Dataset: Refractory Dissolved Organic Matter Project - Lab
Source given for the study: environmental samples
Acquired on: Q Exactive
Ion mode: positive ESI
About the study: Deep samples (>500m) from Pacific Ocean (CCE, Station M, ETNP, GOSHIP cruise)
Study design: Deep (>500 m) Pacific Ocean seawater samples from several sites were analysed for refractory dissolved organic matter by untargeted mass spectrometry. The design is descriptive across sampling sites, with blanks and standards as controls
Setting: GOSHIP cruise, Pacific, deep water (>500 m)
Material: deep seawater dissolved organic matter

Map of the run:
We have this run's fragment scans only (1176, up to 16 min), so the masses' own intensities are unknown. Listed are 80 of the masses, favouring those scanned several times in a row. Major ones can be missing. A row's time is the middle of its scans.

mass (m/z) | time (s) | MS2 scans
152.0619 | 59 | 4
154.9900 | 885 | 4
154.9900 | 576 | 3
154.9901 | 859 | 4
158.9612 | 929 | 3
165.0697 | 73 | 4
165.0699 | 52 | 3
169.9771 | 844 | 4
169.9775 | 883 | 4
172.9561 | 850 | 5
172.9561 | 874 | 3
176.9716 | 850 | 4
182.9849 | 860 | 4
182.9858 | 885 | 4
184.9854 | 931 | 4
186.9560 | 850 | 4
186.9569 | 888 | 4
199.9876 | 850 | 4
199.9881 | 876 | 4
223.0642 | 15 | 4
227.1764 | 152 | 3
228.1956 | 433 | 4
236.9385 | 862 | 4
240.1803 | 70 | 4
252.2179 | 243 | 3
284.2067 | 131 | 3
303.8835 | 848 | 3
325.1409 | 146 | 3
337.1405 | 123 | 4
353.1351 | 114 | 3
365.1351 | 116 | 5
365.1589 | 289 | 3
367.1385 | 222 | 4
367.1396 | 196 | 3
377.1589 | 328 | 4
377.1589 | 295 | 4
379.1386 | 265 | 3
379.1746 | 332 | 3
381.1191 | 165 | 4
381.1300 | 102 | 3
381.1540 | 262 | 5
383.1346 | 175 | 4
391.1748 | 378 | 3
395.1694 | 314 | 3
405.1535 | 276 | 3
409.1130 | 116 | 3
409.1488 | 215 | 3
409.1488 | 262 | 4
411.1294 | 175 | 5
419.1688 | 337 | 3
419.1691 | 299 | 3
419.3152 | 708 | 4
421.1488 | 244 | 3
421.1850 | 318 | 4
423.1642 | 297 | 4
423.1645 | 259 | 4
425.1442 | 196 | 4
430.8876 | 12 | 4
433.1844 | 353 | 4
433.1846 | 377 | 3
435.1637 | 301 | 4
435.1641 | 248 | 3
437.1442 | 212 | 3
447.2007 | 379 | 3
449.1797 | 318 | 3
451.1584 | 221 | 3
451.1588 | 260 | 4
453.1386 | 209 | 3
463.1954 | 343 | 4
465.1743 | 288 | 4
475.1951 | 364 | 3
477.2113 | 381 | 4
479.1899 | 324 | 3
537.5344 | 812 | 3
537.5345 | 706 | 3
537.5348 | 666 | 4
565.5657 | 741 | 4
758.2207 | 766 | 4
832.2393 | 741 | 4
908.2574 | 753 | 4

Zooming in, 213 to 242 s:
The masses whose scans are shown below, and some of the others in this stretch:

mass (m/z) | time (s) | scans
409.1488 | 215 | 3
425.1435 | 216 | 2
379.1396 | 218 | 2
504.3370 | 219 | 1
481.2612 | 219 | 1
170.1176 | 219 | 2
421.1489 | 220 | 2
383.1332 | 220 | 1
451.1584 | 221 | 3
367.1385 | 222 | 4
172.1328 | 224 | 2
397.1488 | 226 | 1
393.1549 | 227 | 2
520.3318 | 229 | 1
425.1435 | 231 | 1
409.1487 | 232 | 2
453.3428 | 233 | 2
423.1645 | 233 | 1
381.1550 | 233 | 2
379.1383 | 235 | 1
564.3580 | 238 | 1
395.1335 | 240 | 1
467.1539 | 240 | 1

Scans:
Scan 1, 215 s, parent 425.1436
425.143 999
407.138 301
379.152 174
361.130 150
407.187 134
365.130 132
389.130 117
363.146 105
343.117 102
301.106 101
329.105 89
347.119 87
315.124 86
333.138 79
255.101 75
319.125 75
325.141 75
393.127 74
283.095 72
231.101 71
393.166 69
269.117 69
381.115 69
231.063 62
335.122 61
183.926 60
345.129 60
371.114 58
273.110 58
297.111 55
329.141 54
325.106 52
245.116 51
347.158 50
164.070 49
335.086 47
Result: Ion formula probably C20H25O10+. Another ion of the same compound would help confirm this.

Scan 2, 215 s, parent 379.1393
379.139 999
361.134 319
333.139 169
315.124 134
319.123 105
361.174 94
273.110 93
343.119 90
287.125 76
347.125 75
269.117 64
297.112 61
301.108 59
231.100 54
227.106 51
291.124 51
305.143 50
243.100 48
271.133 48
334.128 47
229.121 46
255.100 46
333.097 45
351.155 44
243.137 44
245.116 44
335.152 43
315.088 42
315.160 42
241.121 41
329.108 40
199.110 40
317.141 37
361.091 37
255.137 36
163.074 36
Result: Ion formula probably C19H23O8+.

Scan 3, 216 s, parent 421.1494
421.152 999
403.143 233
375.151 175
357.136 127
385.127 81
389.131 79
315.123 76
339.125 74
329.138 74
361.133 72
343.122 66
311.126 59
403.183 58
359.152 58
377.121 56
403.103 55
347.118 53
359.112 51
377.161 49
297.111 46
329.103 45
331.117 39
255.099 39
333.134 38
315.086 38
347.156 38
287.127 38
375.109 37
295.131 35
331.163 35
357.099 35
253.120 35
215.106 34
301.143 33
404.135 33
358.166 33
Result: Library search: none. Formula: undetermined. Neutral losses: 2 H2O to 385.127.

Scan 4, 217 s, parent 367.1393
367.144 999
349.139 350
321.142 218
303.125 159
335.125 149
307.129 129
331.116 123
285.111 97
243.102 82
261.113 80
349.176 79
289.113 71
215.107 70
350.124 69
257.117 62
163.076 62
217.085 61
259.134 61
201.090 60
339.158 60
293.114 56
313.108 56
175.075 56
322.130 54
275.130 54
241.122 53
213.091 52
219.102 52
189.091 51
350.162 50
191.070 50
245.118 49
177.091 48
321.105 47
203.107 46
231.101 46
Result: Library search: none. Formula: undetermined. Neutral losses: 3 H2O to 313.108.

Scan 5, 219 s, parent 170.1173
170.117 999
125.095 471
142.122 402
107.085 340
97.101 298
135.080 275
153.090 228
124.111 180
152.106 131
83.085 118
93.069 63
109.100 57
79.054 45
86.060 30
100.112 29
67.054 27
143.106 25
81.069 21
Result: Composition C9H16NO2+; not identified further. Estimated probability 1.00.
Peak formulas, by exact mass:
- 67.054 C5H7+
- 79.054 C6H7+ (loss of C3H9NO2)
- 81.069 C6H9+ (loss of C3H7NO2)
- 83.085 C6H11+ (loss of C3H5NO2)
- 86.060 C4H8NO+ (loss of C5H8O)
- 93.069 C7H9+ (loss of C2H7NO2)
- 97.101 C7H13+ (loss of C2H3NO2)
- 100.112 C6H14N+ (loss of C3H2O2)
- 107.085 C8H11+ (loss of CH5NO2)
- 109.100 C8H13+ (loss of CH3NO2)
- 124.111 C8H14N+ (loss of CH2O2)
- 125.095 C8H13O+ (loss of CH3NO)
- 135.080 C9H11O+ (loss of H2O + NH3)
- 142.122 C8H16NO+ (loss of CO)
- 143.106 C8H15O2+ (loss of HCN)
- 152.106 C9H14NO+ (loss of H2O)
- 153.090 C9H13O2+ (loss of NH3)
- 170.117 C9H16NO2+ (precursor)

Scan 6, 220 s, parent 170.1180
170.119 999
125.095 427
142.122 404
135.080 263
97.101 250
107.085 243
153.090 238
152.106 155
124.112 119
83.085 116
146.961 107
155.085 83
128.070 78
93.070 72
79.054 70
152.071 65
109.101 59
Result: Composition C9H16NO2+; not identified further. Estimated probability 1.00.
Peak formulas, by exact mass:
- 79.054 C6H7+ (loss of C3H9NO2)
- 83.085 C6H11+ (loss of C3H5NO2)
- 93.070 C7H9+ (loss of C2H7NO2)
- 97.101 C7H13+ (loss of C2H3NO2)
- 107.085 C8H11+ (loss of CH5NO2)
- 109.101 C8H13+ (loss of CH3NO2)
- 124.112 C8H14N+ (loss of CH2O2)
- 125.095 C8H13O+ (loss of CH3NO)
- 128.070 C6H10NO2+ (loss of C3H6)
- 135.080 C9H11O+ (loss of H2O + NH3)
- 142.122 C8H16NO+ (loss of CO)
- 152.106 C9H14NO+ (loss of H2O)
- 153.090 C9H13O2+ (loss of NH3)
- 170.119 C9H16NO2+ (precursor)

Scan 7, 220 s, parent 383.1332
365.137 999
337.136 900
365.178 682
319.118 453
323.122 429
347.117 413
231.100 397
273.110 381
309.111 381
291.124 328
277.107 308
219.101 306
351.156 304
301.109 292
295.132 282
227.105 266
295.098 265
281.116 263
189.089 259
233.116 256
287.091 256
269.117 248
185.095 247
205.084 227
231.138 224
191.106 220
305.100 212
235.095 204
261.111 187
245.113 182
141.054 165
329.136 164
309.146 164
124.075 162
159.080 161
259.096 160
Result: Ion formula probably C18H23O9+. Another ion of the same compound would help confirm this.

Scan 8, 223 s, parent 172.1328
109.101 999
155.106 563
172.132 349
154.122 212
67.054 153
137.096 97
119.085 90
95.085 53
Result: Composition C9H18NO2+; not identified further. Estimated probability 1.00. Likely class: Lactones.
Peak formulas, by exact mass:
- 67.054 C5H7+
- 95.085 C7H11+ (loss of C2H7NO2)
- 109.101 C8H13+ (loss of CH5NO2)
- 119.085 C9H11+ (loss of 2 H2O + NH3)
- 137.096 C9H13O+ (loss of H2O + NH3)
- 154.122 C9H16NO+ (loss of H2O)
- 155.106 C9H15O2+ (loss of NH3)
- 172.132 C9H18NO2+ (precursor)

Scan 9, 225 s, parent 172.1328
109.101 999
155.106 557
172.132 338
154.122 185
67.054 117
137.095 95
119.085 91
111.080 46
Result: Composition C9H18NO2+; not identified further. Estimated probability 1.00. Likely class: Lactones.
Peak formulas, by exact mass:
- 67.054 C5H7+
- 109.101 C8H13+ (loss of CH5NO2)
- 111.080 C7H11O+ (loss of C2H7NO)
- 119.085 C9H11+ (loss of 2 H2O + NH3)
- 137.095 C9H13O+ (loss of H2O + NH3)
- 154.122 C9H16NO+ (loss of H2O)
- 155.106 C9H15O2+ (loss of NH3)
- 172.132 C9H18NO2+ (precursor)

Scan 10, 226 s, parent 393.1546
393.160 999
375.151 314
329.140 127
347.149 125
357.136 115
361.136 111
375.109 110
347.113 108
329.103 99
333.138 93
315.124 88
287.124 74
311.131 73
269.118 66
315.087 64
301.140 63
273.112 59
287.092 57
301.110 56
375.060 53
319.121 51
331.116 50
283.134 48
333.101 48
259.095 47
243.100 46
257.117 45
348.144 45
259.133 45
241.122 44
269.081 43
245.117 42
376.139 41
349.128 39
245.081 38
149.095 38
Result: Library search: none. Formula: undetermined. Neutral losses: CH2O2 to 347.149.

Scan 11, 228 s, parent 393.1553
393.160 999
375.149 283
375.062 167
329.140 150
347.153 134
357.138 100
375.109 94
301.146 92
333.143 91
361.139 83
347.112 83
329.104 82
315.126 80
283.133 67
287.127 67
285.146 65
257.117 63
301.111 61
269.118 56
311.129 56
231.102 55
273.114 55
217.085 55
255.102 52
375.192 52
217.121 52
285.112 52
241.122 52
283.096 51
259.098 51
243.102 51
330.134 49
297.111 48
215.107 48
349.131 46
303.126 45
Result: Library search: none. Formula: undetermined. Neutral losses: C2H6O to 347.112, C6H10O5 to 231.102.

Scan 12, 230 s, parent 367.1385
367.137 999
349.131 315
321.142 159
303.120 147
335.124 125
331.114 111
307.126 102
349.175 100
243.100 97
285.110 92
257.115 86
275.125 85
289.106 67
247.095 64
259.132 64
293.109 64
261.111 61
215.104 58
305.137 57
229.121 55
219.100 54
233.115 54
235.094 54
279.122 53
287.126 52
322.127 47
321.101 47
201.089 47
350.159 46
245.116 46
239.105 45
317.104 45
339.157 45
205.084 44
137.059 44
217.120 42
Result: Likely formula C18H22O8 ([M+H]+, ion C18H23O8+).

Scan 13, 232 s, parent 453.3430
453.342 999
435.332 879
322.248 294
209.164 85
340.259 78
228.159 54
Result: Tentatively O=C1CCCCCNC(=O)CCCCCNC(=O)CCCCCNC(=O)CCCCCN1 (C24H44N4O4, [M+H]+). Estimated probability 0.64. Likely class: Lactams.
Ranked candidates for C24H44N4O4 [M+H]+:
- O=C1CCCCCNC(=O)CCCCCNC(=O)CCCCCNC(=O)CCCCCN1, p=0.64
- other, p=0.36
Peak formulas, by exact mass:
- 209.164 C12H21N2O+
- 228.159 C12H22NO3+
- 322.248 C18H32N3O2+
- 340.259 C18H34N3O3+
- 435.332 C24H43N4O3+ (loss of H2O)
- 453.342 C24H45N4O4+ (precursor)

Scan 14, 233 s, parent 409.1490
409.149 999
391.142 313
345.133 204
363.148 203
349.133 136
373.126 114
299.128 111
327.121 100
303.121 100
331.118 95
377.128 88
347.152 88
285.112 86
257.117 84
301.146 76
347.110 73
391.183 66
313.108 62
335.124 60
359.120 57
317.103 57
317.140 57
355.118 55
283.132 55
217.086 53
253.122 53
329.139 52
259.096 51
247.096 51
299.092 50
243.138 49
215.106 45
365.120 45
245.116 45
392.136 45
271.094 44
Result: Likely formula C20H24O9 ([M+H]+, ion C20H25O9+). A better scan would help confirm this. Estimated probability 0.83.
Peak formulas, by exact mass:
- 215.106 C14H15O2+
- 217.086 C13H13O3+
- 243.138 C16H19O2+
- 245.116 C15H17O3+
- 247.096 C14H15O4+
- 253.122 C17H17O2+
- 257.117 C16H17O3+
- 259.096 C15H15O4+
- 271.094 C16H15O4+
- 283.132 C18H19O3+
- 285.112 C17H17O4+
- 299.128 C18H19O4+
- 303.121 C17H19O5+
- 327.121 C19H19O5+
- 329.139 C19H21O5+ (loss of CH4O4)
- 331.118 C18H19O6+ (loss of C2H6O3)
- 345.133 C19H21O6+ (loss of CH2O2 + H2O)
- 347.110 C18H19O7+ (loss of C2H6O2)
- 355.118 C20H19O6+ (loss of 3 H2O)
- 365.120 C18H21O8+ (loss of C2H4O)
- 373.126 C20H21O7+ (loss of 2 H2O)
- 409.149 C20H25O9+ (precursor)

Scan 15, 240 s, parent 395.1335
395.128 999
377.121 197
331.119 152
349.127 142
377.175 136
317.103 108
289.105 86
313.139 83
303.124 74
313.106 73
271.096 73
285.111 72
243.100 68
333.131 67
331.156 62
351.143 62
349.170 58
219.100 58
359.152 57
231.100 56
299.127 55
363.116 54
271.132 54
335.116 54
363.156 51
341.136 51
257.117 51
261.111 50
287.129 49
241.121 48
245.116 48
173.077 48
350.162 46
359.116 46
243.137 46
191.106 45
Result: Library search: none. Formula: undetermined. Neutral losses: H2O to 377.121, CO2 to 351.143, CH2O2 to 349.127, C6H8O6 to 219.100.

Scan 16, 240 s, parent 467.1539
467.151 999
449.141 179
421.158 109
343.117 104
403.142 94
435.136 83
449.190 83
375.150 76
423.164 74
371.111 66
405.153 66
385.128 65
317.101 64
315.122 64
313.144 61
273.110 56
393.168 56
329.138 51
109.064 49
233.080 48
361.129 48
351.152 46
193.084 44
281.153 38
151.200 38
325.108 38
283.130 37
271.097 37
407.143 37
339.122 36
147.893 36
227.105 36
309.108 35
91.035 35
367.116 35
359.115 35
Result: Composition C22H27O11+; not identified further. Estimated probability 0.93. Likely class: Prenol lipids.
Ranked candidates for C22H26O11 [M+H]+:
- CC(=O)OC1C(=O)OC2CC3C(C)=CC(=O)C(O)C3(C)C3C4(O)OCC23C1(O)C1(CO1)C4O, p=0.20
- CC1=CC(=O)C(O)C2(C)C1CC1OC(=O)C(OC(=O)C(=O)O)C3C(C)C(O)C4(O)OCC13C42, p=0.12
- other, p=0.68
Peak formulas, by exact mass:
- 109.064 C7H9O+
- 193.084 C11H13O3+
- 227.105 C15H15O2+
- 233.080 C13H13O4+
- 271.097 C16H15O4+
- 273.110 C16H17O4+
- 281.153 C19H21O2+
- 315.122 C18H19O5+
- 317.101 C17H17O6+
- 329.138 C19H21O5+
- 339.122 C20H19O5+
- 343.117 C19H19O6+
- 367.116 C21H19O6+
- 371.111 C20H19O7+
- 385.128 C21H21O7+
- 405.153 C21H25O8+ (loss of CH2O3)
- 423.164 C21H27O9+ (loss of CO2)
- 449.141 C22H25O10+ (loss of H2O)
- 467.151 C22H27O11+ (precursor)

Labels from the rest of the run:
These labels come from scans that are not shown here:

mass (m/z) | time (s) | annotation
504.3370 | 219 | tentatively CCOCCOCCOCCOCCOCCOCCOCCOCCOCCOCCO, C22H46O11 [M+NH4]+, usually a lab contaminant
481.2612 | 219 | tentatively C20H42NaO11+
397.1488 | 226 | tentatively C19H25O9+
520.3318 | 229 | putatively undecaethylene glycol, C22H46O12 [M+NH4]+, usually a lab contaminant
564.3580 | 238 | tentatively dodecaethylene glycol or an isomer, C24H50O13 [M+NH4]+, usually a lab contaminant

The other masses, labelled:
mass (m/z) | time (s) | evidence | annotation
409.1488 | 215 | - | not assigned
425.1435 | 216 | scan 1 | tentatively C20H25O10+
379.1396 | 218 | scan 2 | tentatively C19H23O8+
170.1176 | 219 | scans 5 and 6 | C9H16NO2+
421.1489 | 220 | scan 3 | not assigned
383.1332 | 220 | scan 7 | tentatively C18H23O9+
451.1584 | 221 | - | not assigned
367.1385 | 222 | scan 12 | probably C18H22O8 [M+H]+
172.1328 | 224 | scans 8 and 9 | C9H18NO2+
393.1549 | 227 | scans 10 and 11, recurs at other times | not assigned (perhaps background, or a peak's tail)
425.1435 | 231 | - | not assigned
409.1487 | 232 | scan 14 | probably C20H24O9 [M+H]+
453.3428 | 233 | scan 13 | tentatively O=C1CCCCCNC(=O)CCCCCNC(=O)CCCCCNC(=O)CCCCCN1, C24H44N4O4 [M+H]+, usually a lab contaminant
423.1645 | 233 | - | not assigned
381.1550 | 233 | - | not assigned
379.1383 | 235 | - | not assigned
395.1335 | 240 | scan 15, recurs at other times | not assigned (perhaps background, or a peak's tail)
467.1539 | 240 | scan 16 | C22H27O11+